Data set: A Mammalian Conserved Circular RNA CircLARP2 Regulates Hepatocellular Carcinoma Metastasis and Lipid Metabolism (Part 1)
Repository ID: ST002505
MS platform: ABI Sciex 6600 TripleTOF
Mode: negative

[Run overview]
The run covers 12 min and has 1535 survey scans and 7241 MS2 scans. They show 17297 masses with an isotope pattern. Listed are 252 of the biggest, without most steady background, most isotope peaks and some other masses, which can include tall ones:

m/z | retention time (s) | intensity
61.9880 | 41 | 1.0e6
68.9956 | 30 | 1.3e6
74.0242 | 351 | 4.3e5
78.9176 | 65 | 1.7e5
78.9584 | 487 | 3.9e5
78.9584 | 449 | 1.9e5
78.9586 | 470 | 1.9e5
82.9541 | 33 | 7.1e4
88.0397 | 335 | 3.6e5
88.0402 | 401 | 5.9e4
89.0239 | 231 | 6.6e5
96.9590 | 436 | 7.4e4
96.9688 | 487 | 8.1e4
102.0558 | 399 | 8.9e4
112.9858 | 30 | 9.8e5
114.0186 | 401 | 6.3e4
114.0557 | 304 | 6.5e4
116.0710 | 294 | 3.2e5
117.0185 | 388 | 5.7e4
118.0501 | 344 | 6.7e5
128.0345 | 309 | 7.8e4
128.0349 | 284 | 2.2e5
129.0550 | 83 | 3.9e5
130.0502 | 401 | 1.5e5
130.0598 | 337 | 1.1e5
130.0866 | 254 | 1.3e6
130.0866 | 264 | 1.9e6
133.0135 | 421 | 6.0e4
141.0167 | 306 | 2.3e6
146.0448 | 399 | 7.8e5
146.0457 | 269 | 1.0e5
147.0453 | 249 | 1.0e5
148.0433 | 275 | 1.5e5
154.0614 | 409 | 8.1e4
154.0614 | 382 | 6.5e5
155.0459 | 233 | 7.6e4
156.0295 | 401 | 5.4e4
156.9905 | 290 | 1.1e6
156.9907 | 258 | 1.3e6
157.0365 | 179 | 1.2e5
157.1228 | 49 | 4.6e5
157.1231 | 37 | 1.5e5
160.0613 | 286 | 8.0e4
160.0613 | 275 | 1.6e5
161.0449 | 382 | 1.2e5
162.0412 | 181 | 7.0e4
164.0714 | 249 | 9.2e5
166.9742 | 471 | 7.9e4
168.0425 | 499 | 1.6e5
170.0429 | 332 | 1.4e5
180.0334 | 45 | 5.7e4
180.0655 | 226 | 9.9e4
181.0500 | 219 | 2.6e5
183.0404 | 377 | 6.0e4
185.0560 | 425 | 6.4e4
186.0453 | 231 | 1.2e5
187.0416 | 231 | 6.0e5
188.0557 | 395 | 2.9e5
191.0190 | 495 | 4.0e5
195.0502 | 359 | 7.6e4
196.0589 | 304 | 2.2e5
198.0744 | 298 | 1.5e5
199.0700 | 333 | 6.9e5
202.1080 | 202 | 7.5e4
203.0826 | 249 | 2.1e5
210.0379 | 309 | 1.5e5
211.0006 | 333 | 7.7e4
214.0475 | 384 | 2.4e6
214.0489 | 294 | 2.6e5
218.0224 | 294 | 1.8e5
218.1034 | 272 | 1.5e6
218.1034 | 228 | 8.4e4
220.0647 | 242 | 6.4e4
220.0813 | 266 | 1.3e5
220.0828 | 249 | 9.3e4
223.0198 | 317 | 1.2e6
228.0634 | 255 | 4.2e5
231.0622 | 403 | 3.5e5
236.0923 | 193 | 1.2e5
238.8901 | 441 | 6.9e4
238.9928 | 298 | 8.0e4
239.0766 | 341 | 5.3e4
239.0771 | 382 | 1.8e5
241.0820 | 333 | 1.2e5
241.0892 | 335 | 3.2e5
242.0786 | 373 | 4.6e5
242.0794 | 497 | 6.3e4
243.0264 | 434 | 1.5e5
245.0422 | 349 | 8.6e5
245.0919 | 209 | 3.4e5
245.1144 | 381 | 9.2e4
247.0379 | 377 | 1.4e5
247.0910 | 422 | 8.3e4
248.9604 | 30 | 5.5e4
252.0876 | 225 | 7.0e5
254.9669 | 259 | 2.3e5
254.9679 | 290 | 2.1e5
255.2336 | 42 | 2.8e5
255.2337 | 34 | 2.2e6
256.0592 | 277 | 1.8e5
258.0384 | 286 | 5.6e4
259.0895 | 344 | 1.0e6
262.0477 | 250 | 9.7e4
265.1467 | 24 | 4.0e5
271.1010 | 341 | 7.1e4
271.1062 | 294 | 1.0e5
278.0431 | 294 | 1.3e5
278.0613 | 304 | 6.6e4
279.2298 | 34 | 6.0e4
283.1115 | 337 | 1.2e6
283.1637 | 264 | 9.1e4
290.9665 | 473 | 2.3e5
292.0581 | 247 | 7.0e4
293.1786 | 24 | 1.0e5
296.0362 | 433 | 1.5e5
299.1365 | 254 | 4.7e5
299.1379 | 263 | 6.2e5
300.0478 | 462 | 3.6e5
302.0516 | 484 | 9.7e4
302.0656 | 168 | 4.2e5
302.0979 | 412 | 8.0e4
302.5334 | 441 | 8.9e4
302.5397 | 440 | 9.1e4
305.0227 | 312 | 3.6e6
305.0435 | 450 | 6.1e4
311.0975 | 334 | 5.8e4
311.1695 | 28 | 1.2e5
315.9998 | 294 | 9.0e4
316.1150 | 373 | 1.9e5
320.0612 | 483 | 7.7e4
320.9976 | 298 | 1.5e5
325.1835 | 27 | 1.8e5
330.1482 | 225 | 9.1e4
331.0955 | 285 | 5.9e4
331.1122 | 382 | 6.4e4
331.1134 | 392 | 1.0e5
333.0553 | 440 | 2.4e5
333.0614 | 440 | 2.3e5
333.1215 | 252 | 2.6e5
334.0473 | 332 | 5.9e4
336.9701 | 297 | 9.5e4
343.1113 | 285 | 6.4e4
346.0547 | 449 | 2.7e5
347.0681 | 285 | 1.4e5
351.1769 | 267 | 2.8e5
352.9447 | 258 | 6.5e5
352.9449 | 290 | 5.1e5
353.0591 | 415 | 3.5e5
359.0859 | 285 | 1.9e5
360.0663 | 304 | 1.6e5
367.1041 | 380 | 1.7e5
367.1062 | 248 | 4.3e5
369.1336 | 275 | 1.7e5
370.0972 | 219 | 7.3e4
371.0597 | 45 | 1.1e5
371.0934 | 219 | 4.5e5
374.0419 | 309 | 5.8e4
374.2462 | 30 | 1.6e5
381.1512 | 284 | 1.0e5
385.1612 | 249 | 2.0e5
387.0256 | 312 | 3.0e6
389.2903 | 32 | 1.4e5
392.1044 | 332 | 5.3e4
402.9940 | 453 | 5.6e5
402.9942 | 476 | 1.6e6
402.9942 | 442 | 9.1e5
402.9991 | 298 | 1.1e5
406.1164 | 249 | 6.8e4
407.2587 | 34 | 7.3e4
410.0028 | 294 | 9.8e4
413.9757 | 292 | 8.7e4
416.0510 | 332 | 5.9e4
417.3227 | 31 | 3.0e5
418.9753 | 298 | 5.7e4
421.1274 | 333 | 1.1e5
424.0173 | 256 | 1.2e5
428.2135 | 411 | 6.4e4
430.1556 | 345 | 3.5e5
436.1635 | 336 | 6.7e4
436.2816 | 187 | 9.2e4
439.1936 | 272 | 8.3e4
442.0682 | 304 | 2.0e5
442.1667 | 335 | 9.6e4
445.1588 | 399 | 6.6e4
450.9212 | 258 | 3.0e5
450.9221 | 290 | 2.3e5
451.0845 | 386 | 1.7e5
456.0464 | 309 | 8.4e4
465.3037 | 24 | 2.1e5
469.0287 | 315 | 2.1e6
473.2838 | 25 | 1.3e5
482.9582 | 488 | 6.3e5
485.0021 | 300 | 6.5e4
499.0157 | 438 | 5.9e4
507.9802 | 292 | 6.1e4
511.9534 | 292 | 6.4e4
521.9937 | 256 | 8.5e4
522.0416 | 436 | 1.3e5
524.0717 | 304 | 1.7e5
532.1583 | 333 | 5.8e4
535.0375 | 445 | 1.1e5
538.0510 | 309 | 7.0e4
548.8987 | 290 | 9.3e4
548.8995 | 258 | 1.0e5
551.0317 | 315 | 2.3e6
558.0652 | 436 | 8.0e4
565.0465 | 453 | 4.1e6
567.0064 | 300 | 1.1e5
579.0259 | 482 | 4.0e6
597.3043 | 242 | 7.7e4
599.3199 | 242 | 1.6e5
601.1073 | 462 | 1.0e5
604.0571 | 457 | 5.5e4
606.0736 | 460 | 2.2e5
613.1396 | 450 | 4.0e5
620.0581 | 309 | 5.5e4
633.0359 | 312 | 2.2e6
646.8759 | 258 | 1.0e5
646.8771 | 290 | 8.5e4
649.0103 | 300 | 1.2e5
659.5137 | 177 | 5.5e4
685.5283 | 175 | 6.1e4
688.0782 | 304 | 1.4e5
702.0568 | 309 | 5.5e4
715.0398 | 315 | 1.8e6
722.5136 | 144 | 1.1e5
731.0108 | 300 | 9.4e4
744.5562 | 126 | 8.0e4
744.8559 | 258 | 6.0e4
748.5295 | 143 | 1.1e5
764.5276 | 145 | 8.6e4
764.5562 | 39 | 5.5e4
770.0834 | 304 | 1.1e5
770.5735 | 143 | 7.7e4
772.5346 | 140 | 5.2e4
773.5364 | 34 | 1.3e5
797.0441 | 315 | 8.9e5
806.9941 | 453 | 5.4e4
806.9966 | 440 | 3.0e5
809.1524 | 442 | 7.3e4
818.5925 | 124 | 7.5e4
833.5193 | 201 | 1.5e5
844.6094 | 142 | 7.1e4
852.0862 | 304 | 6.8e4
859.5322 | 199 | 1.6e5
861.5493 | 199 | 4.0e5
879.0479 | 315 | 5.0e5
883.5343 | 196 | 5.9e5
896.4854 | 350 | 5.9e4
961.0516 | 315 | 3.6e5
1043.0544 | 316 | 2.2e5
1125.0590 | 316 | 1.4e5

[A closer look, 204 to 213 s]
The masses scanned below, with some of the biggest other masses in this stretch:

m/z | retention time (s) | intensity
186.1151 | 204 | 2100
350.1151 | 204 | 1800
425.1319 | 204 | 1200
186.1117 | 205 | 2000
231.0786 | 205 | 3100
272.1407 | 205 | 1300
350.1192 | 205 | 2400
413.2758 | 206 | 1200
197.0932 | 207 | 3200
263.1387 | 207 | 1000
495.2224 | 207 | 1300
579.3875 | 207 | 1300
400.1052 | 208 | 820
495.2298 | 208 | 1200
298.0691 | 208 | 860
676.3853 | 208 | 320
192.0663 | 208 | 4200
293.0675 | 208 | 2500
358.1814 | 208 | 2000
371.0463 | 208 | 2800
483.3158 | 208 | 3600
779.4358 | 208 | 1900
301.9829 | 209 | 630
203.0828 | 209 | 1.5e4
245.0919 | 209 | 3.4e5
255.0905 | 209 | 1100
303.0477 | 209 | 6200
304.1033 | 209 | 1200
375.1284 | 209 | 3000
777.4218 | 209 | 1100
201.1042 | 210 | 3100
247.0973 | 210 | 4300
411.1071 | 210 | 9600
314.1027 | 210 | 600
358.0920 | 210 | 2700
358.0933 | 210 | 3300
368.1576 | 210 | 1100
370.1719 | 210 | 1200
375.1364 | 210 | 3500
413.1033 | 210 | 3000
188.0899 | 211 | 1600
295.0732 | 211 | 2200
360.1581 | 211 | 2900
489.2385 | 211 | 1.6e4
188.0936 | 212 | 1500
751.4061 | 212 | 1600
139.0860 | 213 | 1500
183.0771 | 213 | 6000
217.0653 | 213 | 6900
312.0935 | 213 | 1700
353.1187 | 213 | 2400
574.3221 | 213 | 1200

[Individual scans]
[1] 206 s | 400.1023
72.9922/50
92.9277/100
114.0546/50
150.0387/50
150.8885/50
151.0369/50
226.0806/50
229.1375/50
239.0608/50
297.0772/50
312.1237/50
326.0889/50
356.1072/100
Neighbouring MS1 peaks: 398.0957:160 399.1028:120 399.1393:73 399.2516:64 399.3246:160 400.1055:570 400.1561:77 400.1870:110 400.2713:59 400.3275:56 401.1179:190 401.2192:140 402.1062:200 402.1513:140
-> Best ion formula, uncertain: C20H18NO8-. This scan alone may not settle the call.

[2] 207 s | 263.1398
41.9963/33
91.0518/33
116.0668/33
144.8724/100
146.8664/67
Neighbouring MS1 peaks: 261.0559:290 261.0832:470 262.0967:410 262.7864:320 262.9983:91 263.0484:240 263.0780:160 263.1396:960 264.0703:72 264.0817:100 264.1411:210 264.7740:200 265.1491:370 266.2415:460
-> Composition C14H19N2O3-; not identified further. This scan alone may not settle the call. Some main peaks are unassigned, so the spectrum may be mixed.

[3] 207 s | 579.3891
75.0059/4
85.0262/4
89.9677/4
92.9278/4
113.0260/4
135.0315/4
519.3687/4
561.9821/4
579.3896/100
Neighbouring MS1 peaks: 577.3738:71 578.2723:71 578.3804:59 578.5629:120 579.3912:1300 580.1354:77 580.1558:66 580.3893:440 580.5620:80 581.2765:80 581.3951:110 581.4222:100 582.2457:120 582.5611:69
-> Best ion formula, uncertain: C33H55O8-.

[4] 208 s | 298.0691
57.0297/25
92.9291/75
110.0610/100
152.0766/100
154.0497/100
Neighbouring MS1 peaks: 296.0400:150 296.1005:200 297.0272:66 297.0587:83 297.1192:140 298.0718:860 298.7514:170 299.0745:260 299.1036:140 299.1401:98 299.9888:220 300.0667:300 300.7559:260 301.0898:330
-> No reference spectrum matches. Formula: undetermined.

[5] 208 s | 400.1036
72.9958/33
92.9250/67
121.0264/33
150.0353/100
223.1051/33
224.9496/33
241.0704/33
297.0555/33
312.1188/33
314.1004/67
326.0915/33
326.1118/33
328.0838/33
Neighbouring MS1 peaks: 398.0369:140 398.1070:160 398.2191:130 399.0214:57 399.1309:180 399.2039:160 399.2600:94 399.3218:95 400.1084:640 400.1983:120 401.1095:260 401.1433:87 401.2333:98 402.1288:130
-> Best ion formula, uncertain: C20H18NO8-. Some main peaks are unassigned, so the spectrum may be mixed.

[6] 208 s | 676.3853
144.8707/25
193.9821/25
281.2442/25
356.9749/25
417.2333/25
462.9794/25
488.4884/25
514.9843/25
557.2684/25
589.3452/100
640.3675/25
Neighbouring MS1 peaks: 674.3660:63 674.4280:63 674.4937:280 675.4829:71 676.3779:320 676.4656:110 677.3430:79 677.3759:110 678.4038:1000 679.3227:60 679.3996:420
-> Best ion formula, uncertain: C33H59NO11P-.

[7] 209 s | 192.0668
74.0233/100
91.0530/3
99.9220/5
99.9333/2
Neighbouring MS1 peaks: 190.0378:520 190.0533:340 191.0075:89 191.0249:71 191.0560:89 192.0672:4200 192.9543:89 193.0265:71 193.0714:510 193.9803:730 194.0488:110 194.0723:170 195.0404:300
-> Best ion formula, uncertain: C10H10NO3-. Possibly formed in the source. (p = 0.75).
Peak assignments:
  74.0233 C2H4NO2-

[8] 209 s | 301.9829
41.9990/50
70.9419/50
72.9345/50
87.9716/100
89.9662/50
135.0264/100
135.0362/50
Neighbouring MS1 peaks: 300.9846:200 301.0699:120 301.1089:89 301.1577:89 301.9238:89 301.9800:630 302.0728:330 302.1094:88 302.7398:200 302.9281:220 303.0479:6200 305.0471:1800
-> Reads as inorganic or metal-containing ion. This scan alone may not settle the call. (p = 0.78) The spectrum may be mixed.

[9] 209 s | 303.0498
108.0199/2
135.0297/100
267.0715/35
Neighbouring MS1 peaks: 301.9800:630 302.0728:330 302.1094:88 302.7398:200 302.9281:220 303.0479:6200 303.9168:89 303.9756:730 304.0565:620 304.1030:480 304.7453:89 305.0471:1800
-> Likely Inosine, O=c1nc[nH]c2c1ncn2C1OC(CO)C(O)C1O (C10H12N4O5, [M+Cl]-). (p = 0.78).
Peak assignments:
  135.0297 C4H7O5-
  267.0715 C10H11N4O5- (HCl lost)
Chance of each structure for C10H12N4O5 [M+Cl]-:
  Inosine, O=c1nc[nH]c2c1ncn2C1OC(CO)C(O)C1O (0.78)
  something else (0.22)

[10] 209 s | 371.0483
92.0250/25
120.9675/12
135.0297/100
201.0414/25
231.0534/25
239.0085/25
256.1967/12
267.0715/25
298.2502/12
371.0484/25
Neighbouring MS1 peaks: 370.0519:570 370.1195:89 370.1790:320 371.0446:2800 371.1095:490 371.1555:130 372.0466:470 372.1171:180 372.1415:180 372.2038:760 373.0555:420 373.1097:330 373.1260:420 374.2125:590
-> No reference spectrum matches. Tentative formulas, best first: C12H11N4O10-, score 0.47.

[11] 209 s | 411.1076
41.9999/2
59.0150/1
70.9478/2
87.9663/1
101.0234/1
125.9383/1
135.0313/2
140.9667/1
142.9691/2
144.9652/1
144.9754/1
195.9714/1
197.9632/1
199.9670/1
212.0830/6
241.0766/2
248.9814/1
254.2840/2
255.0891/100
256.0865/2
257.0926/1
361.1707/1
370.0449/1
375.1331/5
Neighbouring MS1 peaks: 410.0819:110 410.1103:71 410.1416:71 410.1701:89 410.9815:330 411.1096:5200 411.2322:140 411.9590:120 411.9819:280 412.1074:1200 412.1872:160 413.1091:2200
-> Likely Riboflavin, Cc1cc2nc3c(=O)[nH]c(=O)nc-3n(CC(O)C(O)C(O)CO)c2cc1C (C17H20N4O6, [M+Cl]-). (p = 0.73). Likely class: Pteridines and derivatives.
Peak assignments:
  375.1331 C17H19N4O6- (HCl lost)
Chance of each structure for C17H20N4O6 [M+Cl]-:
  Riboflavin, Cc1cc2nc3c(=O)[nH]c(=O)nc-3n(CC(O)C(O)C(O)CO)c2cc1C (0.73)
  Cc1cc2nc(-c3nnco3)c(=O)n(CC(O)C(O)C(O)CO)c2cc1C (0.07)
  Cc1cc(CC(O)C(O)C(O)CO)c2nc3[nH]c(=O)[nH]c(=O)c3nc2c1C (0.05)
  Cc1cc2nc3[nH]c(=O)n(CC(O)C(O)C(O)CO)c(=O)c3nc2cc1C (0.05)
  Cc1cccc2c1nc1c(=O)n(C)c(=O)nc-1n2CC(O)C(O)C(O)CO (0.04)
  something else (0.06)

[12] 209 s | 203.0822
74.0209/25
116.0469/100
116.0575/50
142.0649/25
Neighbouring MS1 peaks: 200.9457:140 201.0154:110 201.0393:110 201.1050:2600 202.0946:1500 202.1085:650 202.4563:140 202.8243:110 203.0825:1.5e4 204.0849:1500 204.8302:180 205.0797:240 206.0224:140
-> Likely formula C11H12N2O2 ([M-H]-, ion C11H11N2O2-). Some main peaks are unassigned, so the spectrum may be mixed.

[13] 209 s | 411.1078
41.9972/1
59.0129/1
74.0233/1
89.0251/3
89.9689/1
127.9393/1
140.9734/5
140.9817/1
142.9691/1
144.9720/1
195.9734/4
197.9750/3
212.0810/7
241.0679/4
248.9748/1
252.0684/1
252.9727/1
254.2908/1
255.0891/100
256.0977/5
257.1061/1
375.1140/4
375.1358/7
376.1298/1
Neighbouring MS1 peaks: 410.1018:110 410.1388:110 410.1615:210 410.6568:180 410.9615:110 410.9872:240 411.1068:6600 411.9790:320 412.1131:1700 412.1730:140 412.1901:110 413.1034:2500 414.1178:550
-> Likely Riboflavin, Cc1cc2nc3c(=O)[nH]c(=O)nc-3n(CC(O)C(O)C(O)CO)c2cc1C (C17H20N4O6, [M+Cl]-). (p = 0.73). Likely class: Pteridines and derivatives.
Peak assignments:
  256.0977 C15H14NO3-
Chance of each structure for C17H20N4O6 [M+Cl]-:
  Riboflavin, Cc1cc2nc3c(=O)[nH]c(=O)nc-3n(CC(O)C(O)C(O)CO)c2cc1C (0.73)
  Cc1cc2nc(-c3nnco3)c(=O)n(CC(O)C(O)C(O)CO)c2cc1C (0.07)
  Cc1cc(CC(O)C(O)C(O)CO)c2nc3[nH]c(=O)[nH]c(=O)c3nc2c1C (0.05)
  Cc1cc2nc3[nH]c(=O)n(CC(O)C(O)C(O)CO)c(=O)c3nc2cc1C (0.05)
  Cc1cccc2c1nc1c(=O)n(C)c(=O)nc-1n2CC(O)C(O)C(O)CO (0.04)
  something else (0.06)

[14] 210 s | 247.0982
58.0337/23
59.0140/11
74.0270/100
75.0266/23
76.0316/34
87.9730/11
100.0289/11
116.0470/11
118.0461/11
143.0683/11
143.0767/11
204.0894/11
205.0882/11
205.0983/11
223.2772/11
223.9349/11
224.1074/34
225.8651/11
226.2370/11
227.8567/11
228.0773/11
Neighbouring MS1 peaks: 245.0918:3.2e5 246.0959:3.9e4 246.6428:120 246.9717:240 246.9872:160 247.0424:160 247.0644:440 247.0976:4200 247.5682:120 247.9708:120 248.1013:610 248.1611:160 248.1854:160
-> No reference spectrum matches. Formula: undetermined. Neutral losses: C2H2O to 205.0882. Low-mass fragments fit 59.0140 C2H3O2-.

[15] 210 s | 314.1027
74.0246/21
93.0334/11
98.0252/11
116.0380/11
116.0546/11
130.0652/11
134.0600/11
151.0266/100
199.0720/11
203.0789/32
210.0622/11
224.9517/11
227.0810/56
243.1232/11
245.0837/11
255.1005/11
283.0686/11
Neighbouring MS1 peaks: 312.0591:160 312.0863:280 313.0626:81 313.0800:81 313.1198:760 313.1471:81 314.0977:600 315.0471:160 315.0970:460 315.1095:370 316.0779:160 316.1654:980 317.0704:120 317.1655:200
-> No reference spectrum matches. Formula: undetermined. Low-mass fragments fit 98.0252 C4H4NO2-, 74.0246 C2H4NO2-. Possible markers: 74.0246 (glycinate).

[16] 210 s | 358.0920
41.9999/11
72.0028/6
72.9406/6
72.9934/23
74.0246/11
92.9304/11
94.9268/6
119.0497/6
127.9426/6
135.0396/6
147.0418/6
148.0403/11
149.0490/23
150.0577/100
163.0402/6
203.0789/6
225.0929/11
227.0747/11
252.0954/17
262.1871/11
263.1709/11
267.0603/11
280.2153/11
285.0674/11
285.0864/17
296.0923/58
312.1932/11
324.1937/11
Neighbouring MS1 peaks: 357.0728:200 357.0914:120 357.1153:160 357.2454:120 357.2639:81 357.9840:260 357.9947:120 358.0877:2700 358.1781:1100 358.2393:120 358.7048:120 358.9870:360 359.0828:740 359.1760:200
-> Best ion formula, uncertain: C18H16NO7-. Some main peaks are unassigned, so the spectrum may be mixed.

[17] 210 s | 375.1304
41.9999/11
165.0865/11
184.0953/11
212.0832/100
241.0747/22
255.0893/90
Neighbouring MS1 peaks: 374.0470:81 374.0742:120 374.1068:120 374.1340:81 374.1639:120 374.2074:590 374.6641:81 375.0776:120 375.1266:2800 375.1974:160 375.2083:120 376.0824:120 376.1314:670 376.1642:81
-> Elutes with scan 11, and together they fit one molecule, C17H20N4O6, as [M+Cl]- there and [M-H]- here. Likely Riboflavin, Cc1cc2nc3c(=O)[nH]c(=O)nc-3n(CC(O)C(O)C(O)CO)c2cc1C (C17H20N4O6, [M-H]-). (p = 0.81). Likely class: Pteridines and derivatives.
Peak assignments:
  165.0865 C5H13N2O4-
  212.0832 C12H10N3O-
  255.0893 C13H11N4O2-
Chance of each structure for C17H20N4O6 [M-H]-:
  Riboflavin, Cc1cc2nc3c(=O)[nH]c(=O)nc-3n(CC(O)C(O)C(O)CO)c2cc1C (0.81)
  something else (0.19)

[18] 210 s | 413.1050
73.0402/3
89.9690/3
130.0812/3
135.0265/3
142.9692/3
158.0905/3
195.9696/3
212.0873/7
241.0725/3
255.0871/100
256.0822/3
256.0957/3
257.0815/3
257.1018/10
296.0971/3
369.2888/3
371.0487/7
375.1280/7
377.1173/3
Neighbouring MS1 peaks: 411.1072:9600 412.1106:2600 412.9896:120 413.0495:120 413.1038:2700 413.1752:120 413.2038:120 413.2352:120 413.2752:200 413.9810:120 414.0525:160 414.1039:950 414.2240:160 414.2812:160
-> [M+Cl]- of C17H20N4O6; best candidate, uncertain: Riboflavin, Cc1cc2nc3c(=O)[nH]c(=O)nc-3n(CC(O)C(O)C(O)CO)c2cc1C. What was isolated is the M+2 isotope of that ion. (p = 0.55)

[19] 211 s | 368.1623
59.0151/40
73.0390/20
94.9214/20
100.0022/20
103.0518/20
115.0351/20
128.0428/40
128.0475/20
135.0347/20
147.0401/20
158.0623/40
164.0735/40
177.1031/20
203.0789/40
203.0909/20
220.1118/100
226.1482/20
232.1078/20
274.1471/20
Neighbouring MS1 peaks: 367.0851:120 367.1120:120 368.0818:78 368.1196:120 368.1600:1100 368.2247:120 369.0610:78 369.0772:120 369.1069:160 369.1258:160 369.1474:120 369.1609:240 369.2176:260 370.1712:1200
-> Best ion formula, uncertain: C20H22N3O4-.

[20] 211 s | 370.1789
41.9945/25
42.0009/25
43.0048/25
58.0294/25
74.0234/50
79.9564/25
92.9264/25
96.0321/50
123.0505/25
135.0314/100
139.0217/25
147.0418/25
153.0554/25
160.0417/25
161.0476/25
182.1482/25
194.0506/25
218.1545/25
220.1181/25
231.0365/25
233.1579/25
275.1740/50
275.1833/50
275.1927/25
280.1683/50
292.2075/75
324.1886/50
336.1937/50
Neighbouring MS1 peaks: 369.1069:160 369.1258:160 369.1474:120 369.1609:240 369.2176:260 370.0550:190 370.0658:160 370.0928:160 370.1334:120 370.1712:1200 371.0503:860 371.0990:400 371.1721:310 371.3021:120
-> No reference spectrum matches. Formula: undetermined. Low-mass fragments fit 74.0234 C2H4NO2-, 58.0294 C2H4NO-. Possible markers: 74.0234 (glycinate).

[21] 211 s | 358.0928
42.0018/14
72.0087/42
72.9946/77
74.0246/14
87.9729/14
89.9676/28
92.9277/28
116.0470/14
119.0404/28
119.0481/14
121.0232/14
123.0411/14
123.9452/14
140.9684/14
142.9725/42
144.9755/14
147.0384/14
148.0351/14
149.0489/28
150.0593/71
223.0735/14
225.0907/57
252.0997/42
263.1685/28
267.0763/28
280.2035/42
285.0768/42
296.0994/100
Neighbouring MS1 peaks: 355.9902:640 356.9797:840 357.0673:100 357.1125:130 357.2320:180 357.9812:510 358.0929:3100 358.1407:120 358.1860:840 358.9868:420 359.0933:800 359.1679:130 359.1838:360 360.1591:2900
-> Best ion formula, uncertain: C18H16NO7-. Some main peaks are unassigned, so the spectrum may be mixed.

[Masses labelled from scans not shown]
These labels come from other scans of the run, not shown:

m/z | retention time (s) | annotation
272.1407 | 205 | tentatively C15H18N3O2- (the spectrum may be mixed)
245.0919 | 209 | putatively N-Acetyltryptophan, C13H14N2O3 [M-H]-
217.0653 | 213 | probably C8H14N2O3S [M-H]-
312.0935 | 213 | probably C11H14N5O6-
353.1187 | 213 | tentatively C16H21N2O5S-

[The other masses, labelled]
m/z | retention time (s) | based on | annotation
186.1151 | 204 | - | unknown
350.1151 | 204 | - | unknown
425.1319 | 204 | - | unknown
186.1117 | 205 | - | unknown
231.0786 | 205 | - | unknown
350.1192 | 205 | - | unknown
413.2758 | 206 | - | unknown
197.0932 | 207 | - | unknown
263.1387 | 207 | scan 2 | probably C14H19N2O3- (the spectrum may be mixed)
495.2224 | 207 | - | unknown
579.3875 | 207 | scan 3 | tentatively C33H55O8-
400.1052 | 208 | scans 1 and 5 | tentatively C20H18NO8-
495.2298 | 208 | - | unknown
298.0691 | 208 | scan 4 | unknown
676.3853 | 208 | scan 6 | tentatively C33H59NO11P-
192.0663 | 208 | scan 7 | tentatively C10H10NO3-
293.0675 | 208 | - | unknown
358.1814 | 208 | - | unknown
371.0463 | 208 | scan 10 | unknown
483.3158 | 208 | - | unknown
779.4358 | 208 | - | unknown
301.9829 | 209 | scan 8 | probably an inorganic or metal-containing ion
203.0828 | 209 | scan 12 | probably C11H12N2O2 [M-H]- (the spectrum may be mixed)
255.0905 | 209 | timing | probably an in-source fragment of the molecule that gives 411.1071 (likely Riboflavin)
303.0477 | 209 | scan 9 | likely Inosine, C10H12N4O5 [M+Cl]-
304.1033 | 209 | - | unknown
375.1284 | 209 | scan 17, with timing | probably [M-H]- of the molecule that gives 411.1071 (likely Riboflavin)
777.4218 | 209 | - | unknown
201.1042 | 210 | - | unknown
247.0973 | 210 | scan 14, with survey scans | probably an isotope peak of 245.0919
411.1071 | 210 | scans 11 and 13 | likely Riboflavin, C17H20N4O6 [M+Cl]-
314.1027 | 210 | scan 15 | unknown
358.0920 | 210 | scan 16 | tentatively C18H16NO7- (the spectrum may be mixed)
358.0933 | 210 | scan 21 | tentatively C18H16NO7- (the spectrum may be mixed)
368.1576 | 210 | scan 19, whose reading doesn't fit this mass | unknown
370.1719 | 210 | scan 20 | unknown
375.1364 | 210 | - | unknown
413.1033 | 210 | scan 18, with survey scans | probably an isotope peak of 411.1071
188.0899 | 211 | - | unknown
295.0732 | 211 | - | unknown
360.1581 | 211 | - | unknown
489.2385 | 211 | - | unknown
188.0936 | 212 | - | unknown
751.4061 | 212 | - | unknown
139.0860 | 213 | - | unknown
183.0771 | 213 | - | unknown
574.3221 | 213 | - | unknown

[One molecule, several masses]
- At 210 s, 3 masses probably come from one molecule, likely Riboflavin (C17H20N4O6): 411.1071 [M+Cl]-, 375.1284 [M-H]- and 255.0905 fragment.